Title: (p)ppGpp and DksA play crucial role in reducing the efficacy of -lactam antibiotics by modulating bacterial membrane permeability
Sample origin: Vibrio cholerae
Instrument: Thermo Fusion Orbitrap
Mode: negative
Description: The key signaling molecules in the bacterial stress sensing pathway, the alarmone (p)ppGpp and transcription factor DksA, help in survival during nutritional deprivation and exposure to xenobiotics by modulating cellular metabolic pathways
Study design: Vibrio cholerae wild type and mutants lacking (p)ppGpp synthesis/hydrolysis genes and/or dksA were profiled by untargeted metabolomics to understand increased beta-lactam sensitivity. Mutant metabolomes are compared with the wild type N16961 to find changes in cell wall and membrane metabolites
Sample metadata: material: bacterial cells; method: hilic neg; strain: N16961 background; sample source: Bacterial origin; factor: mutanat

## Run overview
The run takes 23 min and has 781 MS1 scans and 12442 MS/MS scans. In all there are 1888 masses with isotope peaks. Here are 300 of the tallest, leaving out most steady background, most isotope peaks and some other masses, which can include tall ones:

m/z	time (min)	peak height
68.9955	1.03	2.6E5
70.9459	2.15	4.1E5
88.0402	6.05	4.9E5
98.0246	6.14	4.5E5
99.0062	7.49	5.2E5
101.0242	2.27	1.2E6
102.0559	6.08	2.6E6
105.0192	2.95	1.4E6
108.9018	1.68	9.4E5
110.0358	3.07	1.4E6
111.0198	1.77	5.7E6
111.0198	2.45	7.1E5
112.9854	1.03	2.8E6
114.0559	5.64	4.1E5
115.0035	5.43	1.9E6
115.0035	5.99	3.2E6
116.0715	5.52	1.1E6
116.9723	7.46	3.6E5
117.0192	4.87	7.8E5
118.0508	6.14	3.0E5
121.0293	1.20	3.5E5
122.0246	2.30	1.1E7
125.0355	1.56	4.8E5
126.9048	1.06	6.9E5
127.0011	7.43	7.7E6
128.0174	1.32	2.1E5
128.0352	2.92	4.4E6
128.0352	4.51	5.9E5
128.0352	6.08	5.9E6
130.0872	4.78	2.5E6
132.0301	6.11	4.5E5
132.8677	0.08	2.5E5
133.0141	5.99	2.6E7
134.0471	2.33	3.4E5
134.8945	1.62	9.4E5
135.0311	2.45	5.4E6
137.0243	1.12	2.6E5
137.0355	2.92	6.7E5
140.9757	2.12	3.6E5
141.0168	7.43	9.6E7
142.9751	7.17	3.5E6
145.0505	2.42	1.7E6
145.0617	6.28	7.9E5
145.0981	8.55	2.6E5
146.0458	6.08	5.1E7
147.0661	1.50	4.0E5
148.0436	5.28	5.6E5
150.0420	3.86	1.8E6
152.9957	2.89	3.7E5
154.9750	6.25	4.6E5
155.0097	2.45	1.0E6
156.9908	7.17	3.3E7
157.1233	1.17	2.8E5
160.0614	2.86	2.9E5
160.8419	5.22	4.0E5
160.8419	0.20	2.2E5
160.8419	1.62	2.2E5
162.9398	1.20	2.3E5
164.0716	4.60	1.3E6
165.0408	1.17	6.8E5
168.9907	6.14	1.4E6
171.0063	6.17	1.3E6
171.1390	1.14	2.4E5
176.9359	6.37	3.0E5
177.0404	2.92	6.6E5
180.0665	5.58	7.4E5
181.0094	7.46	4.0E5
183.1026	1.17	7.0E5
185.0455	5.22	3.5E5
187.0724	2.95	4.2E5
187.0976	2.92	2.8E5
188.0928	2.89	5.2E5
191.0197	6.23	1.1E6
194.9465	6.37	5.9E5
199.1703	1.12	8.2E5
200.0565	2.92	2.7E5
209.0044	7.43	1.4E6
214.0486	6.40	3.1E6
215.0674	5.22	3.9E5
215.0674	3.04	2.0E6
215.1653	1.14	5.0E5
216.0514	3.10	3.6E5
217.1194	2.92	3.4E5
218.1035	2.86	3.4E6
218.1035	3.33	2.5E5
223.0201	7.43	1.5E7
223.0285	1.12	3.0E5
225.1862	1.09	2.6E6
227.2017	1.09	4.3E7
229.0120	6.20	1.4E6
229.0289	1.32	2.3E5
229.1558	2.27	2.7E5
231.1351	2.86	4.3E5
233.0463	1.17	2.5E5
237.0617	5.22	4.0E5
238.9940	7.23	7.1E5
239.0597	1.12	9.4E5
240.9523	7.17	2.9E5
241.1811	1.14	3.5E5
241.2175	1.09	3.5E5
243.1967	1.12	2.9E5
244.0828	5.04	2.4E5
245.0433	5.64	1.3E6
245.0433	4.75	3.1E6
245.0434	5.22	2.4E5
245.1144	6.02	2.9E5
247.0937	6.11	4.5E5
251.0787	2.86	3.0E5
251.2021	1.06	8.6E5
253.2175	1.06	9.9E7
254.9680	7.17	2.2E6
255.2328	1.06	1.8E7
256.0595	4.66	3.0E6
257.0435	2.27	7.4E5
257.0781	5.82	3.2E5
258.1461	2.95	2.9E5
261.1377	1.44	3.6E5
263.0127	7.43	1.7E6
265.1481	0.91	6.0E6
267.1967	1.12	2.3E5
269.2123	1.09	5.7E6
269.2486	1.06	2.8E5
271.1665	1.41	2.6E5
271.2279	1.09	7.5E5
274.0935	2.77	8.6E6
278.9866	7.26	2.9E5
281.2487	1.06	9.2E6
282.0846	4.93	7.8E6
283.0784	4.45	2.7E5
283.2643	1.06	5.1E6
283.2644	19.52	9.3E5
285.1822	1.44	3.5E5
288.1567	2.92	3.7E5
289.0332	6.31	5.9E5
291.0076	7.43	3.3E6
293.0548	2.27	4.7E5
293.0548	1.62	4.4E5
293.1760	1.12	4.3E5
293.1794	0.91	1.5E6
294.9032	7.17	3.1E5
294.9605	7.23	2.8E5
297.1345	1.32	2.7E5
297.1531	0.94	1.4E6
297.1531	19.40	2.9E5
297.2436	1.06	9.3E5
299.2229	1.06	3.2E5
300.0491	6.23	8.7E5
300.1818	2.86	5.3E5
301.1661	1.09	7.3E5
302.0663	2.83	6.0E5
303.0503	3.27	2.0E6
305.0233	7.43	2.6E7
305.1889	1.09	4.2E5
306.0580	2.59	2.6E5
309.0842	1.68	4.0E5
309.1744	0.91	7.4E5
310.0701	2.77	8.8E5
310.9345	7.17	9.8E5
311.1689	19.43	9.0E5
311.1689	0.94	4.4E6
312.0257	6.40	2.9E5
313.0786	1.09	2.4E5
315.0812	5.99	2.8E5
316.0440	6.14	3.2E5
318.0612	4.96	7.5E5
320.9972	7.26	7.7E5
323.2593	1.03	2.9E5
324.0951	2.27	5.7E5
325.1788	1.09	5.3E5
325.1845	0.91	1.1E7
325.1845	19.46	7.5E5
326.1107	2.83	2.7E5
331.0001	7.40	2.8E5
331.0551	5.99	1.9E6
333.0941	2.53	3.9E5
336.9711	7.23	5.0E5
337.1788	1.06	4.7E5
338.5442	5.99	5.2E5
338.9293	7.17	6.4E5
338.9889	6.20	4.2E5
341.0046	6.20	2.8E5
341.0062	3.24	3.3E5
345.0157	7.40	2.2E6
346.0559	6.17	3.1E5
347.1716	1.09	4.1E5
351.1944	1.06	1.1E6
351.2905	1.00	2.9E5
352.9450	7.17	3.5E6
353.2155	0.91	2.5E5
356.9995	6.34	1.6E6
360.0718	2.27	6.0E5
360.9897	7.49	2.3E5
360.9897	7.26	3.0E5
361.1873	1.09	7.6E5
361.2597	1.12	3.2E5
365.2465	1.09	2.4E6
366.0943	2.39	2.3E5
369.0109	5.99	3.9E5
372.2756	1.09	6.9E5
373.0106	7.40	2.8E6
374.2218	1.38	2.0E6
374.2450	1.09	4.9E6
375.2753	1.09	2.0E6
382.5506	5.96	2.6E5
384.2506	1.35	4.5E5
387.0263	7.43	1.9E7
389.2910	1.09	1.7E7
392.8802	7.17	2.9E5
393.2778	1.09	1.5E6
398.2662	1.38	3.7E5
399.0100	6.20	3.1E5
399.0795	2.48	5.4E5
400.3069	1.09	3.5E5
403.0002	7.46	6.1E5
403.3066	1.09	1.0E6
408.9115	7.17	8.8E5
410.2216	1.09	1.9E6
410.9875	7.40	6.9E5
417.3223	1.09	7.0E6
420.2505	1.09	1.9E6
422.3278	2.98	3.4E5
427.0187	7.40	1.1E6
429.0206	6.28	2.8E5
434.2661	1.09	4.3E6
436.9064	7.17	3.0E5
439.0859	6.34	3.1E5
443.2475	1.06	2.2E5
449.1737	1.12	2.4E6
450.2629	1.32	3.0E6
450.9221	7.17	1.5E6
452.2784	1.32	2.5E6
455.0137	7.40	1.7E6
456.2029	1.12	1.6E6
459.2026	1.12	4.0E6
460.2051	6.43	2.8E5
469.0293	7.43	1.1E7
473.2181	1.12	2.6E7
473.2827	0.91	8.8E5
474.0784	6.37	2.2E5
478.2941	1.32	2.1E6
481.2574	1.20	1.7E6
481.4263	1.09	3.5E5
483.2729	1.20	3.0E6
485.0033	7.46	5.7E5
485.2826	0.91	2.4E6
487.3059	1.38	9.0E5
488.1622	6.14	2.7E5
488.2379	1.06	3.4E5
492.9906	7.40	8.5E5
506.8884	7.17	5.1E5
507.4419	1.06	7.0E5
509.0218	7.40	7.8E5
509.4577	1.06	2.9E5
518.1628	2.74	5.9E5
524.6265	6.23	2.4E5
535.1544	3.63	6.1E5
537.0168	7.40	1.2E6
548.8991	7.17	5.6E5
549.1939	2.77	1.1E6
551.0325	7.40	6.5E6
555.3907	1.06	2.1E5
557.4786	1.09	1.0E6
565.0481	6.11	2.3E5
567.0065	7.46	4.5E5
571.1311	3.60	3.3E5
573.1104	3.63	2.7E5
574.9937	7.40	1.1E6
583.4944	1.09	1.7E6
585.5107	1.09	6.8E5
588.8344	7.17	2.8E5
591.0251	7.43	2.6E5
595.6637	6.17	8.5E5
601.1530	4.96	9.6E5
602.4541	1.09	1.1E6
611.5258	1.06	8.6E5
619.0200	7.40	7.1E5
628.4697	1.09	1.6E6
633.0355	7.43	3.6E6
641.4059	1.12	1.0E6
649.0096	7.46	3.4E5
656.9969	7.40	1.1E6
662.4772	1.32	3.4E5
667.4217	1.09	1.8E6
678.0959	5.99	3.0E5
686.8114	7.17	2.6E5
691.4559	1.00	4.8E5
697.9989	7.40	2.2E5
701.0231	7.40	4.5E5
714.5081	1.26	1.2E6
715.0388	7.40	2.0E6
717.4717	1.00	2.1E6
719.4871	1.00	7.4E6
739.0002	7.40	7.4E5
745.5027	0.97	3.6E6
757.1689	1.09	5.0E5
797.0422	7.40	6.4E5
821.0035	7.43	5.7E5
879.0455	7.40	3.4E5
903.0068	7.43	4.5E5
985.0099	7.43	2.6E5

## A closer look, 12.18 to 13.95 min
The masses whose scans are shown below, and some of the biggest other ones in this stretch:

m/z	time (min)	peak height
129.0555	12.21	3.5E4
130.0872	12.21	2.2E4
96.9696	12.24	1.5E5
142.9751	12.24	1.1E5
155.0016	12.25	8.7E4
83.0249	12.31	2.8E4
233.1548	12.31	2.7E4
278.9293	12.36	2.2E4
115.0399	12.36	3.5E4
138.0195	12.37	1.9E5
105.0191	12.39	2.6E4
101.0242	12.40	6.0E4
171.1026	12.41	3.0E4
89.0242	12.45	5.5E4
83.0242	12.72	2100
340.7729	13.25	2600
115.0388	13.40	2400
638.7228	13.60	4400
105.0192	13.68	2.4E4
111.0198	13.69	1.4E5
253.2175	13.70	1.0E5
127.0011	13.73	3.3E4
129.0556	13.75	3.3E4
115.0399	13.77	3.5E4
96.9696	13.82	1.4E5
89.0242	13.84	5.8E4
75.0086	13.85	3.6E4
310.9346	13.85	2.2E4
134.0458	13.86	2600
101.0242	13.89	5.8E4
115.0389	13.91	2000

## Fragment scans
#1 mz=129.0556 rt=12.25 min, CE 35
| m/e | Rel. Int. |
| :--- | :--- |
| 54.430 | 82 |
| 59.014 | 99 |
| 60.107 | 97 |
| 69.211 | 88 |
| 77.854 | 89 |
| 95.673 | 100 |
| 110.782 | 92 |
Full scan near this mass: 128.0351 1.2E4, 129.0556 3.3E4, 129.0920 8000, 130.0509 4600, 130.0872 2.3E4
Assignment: Best ion formula, uncertain: C6H9O3-. This scan alone may not settle the call. Some main peaks are unassigned, so the spectrum may be mixed.

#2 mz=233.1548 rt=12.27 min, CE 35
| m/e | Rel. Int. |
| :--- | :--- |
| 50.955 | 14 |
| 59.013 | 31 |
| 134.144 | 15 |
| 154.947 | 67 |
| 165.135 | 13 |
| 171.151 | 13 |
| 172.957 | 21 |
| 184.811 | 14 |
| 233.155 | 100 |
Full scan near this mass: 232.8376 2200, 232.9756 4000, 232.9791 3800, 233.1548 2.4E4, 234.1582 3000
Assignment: Best ion formula, uncertain: C15H21O2-. This scan alone may not settle the call. Some main peaks are unassigned, so the spectrum may be mixed.

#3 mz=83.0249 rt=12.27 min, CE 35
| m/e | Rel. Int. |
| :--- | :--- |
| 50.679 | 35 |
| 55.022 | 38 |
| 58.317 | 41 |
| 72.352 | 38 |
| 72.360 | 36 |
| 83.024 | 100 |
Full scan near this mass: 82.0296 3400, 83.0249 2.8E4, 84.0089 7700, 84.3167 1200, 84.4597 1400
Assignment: Best ion formula, uncertain: C3H3N2O-. This scan alone may not settle the call. Some main peaks are unassigned, so the spectrum may be mixed.

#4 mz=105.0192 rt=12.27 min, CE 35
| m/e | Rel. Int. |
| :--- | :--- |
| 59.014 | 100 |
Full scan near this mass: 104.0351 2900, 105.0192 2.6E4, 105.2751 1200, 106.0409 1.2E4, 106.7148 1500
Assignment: Ion formula C3H5O4-; adduct and structure open. This scan alone may not settle the call.
Peaks:
- 59.014 C2H3O2- (CH2O2 lost)

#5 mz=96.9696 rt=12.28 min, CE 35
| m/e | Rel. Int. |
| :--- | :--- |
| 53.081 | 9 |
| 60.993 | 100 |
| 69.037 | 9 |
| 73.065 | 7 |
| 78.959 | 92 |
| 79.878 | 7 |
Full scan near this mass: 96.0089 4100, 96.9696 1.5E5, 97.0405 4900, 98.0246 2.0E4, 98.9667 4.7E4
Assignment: CH2ClO3-; most likely CH3ClO3 as [M-H]-. No structure assigned. This scan alone may not settle the call.
Peaks:
- 60.993 CHO3- (HCl lost)
- 78.959 CClO2- (H2O lost)
Chance of each structure:
- chloromethanetriol, OC(O)(O)Cl as [M-H]- 19%
- Carbonic acid, O=C(O)O as [M+Cl]- 4%
- not listed 77%

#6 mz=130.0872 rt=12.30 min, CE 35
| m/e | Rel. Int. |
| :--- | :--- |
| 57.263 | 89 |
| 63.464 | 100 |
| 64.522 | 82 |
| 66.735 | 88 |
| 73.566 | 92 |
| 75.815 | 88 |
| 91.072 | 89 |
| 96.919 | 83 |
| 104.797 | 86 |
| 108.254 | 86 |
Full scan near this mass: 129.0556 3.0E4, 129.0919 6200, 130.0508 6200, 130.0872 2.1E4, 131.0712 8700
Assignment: Best ion formula, uncertain: C6H12NO2-. This scan alone may not settle the call. Some main peaks are unassigned, so the spectrum may be mixed.

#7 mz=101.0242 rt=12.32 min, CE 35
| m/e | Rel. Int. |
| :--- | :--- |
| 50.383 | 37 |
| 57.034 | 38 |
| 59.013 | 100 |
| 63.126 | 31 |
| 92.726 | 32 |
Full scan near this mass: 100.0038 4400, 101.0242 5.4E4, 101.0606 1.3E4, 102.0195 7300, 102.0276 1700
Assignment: Best ion formula, uncertain: C4H5O3-.
Peaks:
- 57.034 C3H5O- (CO2 lost)
- 59.013 C2H3O2- (C2H2O lost)

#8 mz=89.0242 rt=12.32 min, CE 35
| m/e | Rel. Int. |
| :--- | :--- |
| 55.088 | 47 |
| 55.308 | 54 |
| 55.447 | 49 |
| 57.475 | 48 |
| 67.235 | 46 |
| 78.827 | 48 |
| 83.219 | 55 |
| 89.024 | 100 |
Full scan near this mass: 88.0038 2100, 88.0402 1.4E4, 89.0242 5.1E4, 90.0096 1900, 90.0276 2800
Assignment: Best ion formula, uncertain: C3H5O3-. May be an in-source fragment. Some main peaks are unassigned, so the spectrum may be mixed.

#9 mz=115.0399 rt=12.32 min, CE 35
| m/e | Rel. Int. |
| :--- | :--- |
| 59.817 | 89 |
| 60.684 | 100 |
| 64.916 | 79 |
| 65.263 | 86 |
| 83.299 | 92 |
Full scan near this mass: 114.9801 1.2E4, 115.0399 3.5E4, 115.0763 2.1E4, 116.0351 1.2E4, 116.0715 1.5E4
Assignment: Ion formula C5H7O3-; adduct and structure open. This scan alone may not settle the call. Some main peaks are unassigned, so the spectrum may be mixed. The spectrum may be mixed.

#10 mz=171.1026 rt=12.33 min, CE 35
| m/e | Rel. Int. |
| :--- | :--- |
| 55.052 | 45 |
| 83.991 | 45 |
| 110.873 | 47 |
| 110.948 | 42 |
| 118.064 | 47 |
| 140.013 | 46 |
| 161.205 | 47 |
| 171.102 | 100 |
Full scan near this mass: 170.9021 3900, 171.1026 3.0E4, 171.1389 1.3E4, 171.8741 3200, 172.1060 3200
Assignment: Best ion formula, uncertain: C9H15O3-. Some main peaks are unassigned, so the spectrum may be mixed.

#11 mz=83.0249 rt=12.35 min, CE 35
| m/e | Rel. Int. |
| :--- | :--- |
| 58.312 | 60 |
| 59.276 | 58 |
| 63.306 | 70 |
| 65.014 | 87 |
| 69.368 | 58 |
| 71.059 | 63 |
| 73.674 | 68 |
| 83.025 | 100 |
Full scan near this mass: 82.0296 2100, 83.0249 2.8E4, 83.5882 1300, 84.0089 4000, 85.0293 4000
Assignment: Best ion formula, uncertain: C3H3N2O-. This scan alone may not settle the call. Some main peaks are unassigned, so the spectrum may be mixed.

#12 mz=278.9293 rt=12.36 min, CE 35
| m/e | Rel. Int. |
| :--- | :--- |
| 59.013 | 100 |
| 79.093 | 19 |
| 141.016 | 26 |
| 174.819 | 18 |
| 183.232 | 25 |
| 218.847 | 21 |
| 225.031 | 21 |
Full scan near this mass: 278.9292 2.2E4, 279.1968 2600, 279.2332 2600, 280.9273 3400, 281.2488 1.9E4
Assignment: Likely salt cluster ion: C4H6O8ClNaK-. This scan alone may not settle the call.

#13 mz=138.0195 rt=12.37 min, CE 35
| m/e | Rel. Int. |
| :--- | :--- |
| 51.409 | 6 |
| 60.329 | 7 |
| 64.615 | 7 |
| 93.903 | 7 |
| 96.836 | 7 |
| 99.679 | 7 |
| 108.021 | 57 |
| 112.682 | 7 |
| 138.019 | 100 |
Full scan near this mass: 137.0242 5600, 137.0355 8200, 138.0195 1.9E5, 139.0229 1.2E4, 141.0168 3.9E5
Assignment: Ion formula C6H4NO3-; adduct and structure open. This scan alone may not settle the call.

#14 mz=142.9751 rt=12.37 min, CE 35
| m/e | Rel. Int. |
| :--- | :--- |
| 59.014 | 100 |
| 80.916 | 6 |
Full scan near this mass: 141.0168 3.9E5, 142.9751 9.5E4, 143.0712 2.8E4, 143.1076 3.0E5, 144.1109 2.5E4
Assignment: Best ion formula, uncertain: C2H4ClO5-. This ion alone may not settle the call. The spectrum may be mixed.

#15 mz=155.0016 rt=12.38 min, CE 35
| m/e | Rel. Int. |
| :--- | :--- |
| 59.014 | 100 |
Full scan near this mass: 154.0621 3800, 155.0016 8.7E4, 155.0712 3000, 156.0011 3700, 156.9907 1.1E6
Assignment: Best ion formula, uncertain: C3H7O5S-. The call may need more than this one scan.
Peaks:
- 59.014 C2H3O2- (CH4O3S lost)
Chance of each structure for C3H8O5S [M-H]-:
- LLQ, O=S(=O)(O)CC(O)CO 45%
- 2,2-dihydroxypropane-1-sulfonic acid, CC(O)(O)CS(=O)(=O)O 3%
- not listed 52%

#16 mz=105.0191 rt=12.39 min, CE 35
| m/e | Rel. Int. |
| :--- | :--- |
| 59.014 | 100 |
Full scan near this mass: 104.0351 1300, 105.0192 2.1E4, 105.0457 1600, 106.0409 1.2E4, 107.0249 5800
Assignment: Ion formula C3H5O4-; adduct and structure open. This scan alone may not settle the call.
Peaks:
- 59.014 C2H3O2- (CH2O2 lost)

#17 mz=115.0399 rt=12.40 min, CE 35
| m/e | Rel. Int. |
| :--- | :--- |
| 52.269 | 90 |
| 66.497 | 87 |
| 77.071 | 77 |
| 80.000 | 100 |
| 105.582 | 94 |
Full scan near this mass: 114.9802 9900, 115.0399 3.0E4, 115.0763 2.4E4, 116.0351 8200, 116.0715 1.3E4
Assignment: Best ion formula, uncertain: C5H7O3-. This scan alone may not settle the call. Some main peaks are unassigned, so the spectrum may be mixed. The spectrum may be mixed.

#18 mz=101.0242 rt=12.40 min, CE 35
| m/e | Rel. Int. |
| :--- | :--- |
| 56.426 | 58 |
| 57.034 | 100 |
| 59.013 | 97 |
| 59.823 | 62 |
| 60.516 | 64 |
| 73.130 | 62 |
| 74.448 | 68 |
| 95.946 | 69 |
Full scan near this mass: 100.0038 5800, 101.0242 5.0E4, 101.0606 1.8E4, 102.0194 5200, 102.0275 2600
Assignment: Ion formula C4H5O3-; adduct and structure open. This scan alone may not settle the call. Some main peaks are unassigned, so the spectrum may be mixed.

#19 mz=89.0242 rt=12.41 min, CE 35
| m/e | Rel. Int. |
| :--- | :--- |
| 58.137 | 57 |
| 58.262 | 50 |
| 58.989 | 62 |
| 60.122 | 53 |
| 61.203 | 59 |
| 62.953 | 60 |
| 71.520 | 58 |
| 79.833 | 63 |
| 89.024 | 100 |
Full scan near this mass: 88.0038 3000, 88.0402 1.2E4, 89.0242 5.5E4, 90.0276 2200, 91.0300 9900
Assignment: Ion formula C3H5O3-; adduct and structure open. May be an in-source fragment. Some main peaks are unassigned, so the spectrum may be mixed.

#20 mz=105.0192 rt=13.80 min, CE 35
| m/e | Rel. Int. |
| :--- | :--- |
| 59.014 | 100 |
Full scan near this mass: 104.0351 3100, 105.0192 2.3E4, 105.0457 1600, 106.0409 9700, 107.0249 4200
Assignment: Best ion formula, uncertain: C3H5O4-.
Peaks:
- 59.014 C2H3O2- (CH2O2 lost)

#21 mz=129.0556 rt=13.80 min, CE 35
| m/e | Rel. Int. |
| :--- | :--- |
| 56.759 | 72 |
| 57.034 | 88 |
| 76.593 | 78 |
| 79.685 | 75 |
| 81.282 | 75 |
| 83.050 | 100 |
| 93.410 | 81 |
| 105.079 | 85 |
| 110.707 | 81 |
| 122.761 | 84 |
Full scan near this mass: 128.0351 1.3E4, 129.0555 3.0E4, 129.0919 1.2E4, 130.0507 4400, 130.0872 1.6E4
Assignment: Ion formula C6H9O3-; adduct and structure open. Some main peaks are unassigned, so the spectrum may be mixed.

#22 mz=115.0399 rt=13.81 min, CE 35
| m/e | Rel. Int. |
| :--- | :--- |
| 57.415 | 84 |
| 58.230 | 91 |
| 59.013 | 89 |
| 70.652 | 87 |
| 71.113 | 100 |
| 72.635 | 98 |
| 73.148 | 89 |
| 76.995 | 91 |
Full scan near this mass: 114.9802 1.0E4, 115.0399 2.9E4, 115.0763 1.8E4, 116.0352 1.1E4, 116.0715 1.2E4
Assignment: Ion formula C5H7O3-; adduct and structure open. This scan alone may not settle the call. Some main peaks are unassigned, so the spectrum may be mixed. The spectrum may be mixed.

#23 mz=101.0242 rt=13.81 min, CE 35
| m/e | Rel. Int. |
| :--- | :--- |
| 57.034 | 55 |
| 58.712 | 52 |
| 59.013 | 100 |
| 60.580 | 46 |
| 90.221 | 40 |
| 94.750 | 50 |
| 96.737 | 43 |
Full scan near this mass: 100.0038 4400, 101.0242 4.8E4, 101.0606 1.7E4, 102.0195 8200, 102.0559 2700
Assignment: Ion formula C4H5O3-; adduct and structure open. Some main peaks are unassigned, so the spectrum may be mixed.

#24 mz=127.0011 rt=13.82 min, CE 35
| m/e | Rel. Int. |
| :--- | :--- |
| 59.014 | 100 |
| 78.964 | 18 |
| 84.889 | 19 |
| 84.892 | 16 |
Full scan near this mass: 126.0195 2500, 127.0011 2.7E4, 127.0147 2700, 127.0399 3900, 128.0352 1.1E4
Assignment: Best ion formula, uncertain: C3H4NaO4-. This ion alone may not settle the call.
Peaks:
- 59.014 C2H3O2- (CHNaO2 lost)

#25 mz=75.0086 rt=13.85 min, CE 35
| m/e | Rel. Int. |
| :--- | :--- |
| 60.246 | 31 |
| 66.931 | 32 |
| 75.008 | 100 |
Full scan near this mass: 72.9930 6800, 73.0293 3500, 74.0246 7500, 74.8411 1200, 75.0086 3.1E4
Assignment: Ion formula C2H3O3-; adduct and structure open. May be an in-source fragment.

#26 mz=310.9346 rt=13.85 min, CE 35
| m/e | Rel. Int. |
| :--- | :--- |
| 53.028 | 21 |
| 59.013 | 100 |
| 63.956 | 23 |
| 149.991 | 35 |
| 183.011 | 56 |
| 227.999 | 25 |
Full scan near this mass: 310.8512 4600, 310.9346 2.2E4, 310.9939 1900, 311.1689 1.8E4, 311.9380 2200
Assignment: Likely salt cluster ion: C4H10O9PK2-. This scan alone may not settle the call. The spectrum may be mixed.

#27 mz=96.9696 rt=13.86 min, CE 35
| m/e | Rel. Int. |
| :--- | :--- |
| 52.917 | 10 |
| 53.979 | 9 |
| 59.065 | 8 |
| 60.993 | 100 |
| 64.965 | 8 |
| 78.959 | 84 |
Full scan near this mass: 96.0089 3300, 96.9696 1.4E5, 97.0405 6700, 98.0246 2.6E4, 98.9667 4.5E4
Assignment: CH2ClO3-; most likely CH3ClO3 as [M-H]-. No structure assigned. This scan alone may not settle the call.
Peaks:
- 60.993 CHO3- (HCl lost)
- 78.959 CClO2- (H2O lost)
Chance of each structure:
- chloromethanetriol, OC(O)(O)Cl as [M-H]- 28%
- Carbonic acid, O=C(O)O as [M+Cl]- 8%
- not listed 64%

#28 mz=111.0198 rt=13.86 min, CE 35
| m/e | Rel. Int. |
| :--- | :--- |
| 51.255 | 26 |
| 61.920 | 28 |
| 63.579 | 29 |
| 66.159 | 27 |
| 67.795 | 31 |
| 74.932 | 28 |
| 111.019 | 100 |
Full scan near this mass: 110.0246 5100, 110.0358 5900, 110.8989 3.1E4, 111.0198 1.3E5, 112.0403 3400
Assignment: Ion formula C4H3N2O2-; adduct and structure open. This scan alone may not settle the call. Some main peaks are unassigned, so the spectrum may be mixed.

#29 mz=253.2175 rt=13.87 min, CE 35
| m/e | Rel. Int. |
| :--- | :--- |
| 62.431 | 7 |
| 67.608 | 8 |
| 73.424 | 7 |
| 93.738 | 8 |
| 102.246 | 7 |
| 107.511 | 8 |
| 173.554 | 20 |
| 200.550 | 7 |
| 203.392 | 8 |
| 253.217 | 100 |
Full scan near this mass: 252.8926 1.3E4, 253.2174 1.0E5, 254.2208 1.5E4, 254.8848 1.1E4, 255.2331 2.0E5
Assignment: Best ion formula, uncertain: C16H29O2-. This scan alone may not settle the call.

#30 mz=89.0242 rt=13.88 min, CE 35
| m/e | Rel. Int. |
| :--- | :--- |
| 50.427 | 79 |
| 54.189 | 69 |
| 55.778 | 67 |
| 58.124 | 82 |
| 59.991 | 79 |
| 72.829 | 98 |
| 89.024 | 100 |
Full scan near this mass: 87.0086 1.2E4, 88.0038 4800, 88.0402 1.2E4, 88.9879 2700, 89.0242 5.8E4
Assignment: Best ion formula, uncertain: C3H5O3-. This scan alone may not settle the call. Some main peaks are unassigned, so the spectrum may be mixed.

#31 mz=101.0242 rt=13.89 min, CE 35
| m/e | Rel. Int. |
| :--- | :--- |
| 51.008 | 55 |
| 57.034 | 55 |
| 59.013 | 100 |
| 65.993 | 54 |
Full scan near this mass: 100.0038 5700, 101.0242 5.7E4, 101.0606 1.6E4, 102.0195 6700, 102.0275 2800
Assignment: Best ion formula, uncertain: C4H5O3-.
Peaks:
- 57.034 C3H5O- (CO2 lost)
- 59.013 C2H3O2- (C2H2O lost)

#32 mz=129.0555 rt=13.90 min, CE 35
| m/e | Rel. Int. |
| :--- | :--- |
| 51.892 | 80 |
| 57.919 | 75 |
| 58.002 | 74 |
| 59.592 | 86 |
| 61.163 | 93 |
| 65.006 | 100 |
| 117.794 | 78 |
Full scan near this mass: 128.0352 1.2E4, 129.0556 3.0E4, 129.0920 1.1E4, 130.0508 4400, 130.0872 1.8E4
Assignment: Best ion formula, uncertain: C6H9O3-. This scan alone may not settle the call. Some main peaks are unassigned, so the spectrum may be mixed.

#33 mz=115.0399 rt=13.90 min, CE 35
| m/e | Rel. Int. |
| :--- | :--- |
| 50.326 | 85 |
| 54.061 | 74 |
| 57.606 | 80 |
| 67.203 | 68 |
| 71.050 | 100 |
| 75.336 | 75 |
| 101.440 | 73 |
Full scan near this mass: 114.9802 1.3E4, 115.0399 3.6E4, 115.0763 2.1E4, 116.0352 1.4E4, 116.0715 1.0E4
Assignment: Ion formula C5H7O3-; adduct and structure open. This scan alone may not settle the call. Some main peaks are unassigned, so the spectrum may be mixed. The spectrum may be mixed.

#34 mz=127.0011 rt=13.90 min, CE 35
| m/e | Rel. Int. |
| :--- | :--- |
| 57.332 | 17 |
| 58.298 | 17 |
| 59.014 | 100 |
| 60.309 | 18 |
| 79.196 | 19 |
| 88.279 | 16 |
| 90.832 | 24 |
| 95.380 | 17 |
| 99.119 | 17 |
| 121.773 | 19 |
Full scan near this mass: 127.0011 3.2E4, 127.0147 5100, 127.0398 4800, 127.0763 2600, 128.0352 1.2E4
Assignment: Best ion formula, uncertain: C3H4NaO4-. This ion alone may not settle the call. Some main peaks are unassigned, so the spectrum may be mixed.

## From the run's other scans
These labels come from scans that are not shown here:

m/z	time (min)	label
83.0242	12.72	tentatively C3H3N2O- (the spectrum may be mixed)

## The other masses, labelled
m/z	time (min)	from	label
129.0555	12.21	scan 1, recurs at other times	tentatively C6H9O3- (the spectrum may be mixed) (perhaps background, or a peak's tail)
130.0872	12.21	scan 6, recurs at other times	tentatively C6H12NO2- (the spectrum may be mixed) (perhaps background, or a peak's tail)
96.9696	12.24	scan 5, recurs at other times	probably CH3ClO3 [M-H]- (perhaps background, or a peak's tail)
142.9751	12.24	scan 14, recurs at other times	tentatively C2H4ClO5- (the spectrum may be mixed) (perhaps background, or a peak's tail)
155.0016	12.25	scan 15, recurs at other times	tentatively C3H7O5S- (perhaps background, or a peak's tail)
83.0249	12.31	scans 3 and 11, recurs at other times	tentatively C3H3N2O- (the spectrum may be mixed) (perhaps background, or a peak's tail)
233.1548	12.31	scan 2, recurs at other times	tentatively C15H21O2- (the spectrum may be mixed) (perhaps background, or a peak's tail)
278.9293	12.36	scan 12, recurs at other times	probably a salt cluster ion (perhaps background, or a peak's tail)
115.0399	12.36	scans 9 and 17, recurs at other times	probably C5H7O3- (the spectrum may be mixed) (perhaps background, or a peak's tail)
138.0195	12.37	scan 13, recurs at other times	probably C6H4NO3- (perhaps background, or a peak's tail)
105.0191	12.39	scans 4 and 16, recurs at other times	probably C3H5O4- (perhaps background, or a peak's tail)
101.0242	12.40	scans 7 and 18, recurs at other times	tentatively C4H5O3- (perhaps background, or a peak's tail)
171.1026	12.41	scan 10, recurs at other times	tentatively C9H15O3- (the spectrum may be mixed) (perhaps background, or a peak's tail)
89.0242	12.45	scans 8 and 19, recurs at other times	tentatively C3H5O3- (the spectrum may be mixed) (perhaps background, or a peak's tail)
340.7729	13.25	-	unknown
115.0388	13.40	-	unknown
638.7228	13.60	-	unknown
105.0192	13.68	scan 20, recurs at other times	tentatively C3H5O4- (perhaps background, or a peak's tail)
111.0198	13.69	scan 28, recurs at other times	probably C4H3N2O2- (the spectrum may be mixed) (perhaps background, or a peak's tail)
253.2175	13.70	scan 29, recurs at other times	tentatively C16H29O2- (perhaps background, or a peak's tail)
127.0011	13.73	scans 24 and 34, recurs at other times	tentatively C3H4NaO4- (perhaps background, or a peak's tail)
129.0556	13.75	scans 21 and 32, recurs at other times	probably C6H9O3- (the spectrum may be mixed) (perhaps background, or a peak's tail)
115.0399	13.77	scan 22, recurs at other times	probably C5H7O3- (the spectrum may be mixed) (perhaps background, or a peak's tail)
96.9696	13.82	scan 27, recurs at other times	probably CH3ClO3 [M-H]- (perhaps background, or a peak's tail)
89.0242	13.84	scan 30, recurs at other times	tentatively C3H5O3- (the spectrum may be mixed) (perhaps background, or a peak's tail)
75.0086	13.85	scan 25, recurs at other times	probably C2H3O3- (perhaps background, or a peak's tail)
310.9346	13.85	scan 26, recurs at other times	probably a salt cluster ion (perhaps background, or a peak's tail)
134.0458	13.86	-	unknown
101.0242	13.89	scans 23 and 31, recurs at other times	probably C4H5O3- (the spectrum may be mixed) (perhaps background, or a peak's tail)
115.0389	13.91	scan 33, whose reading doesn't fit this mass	unknown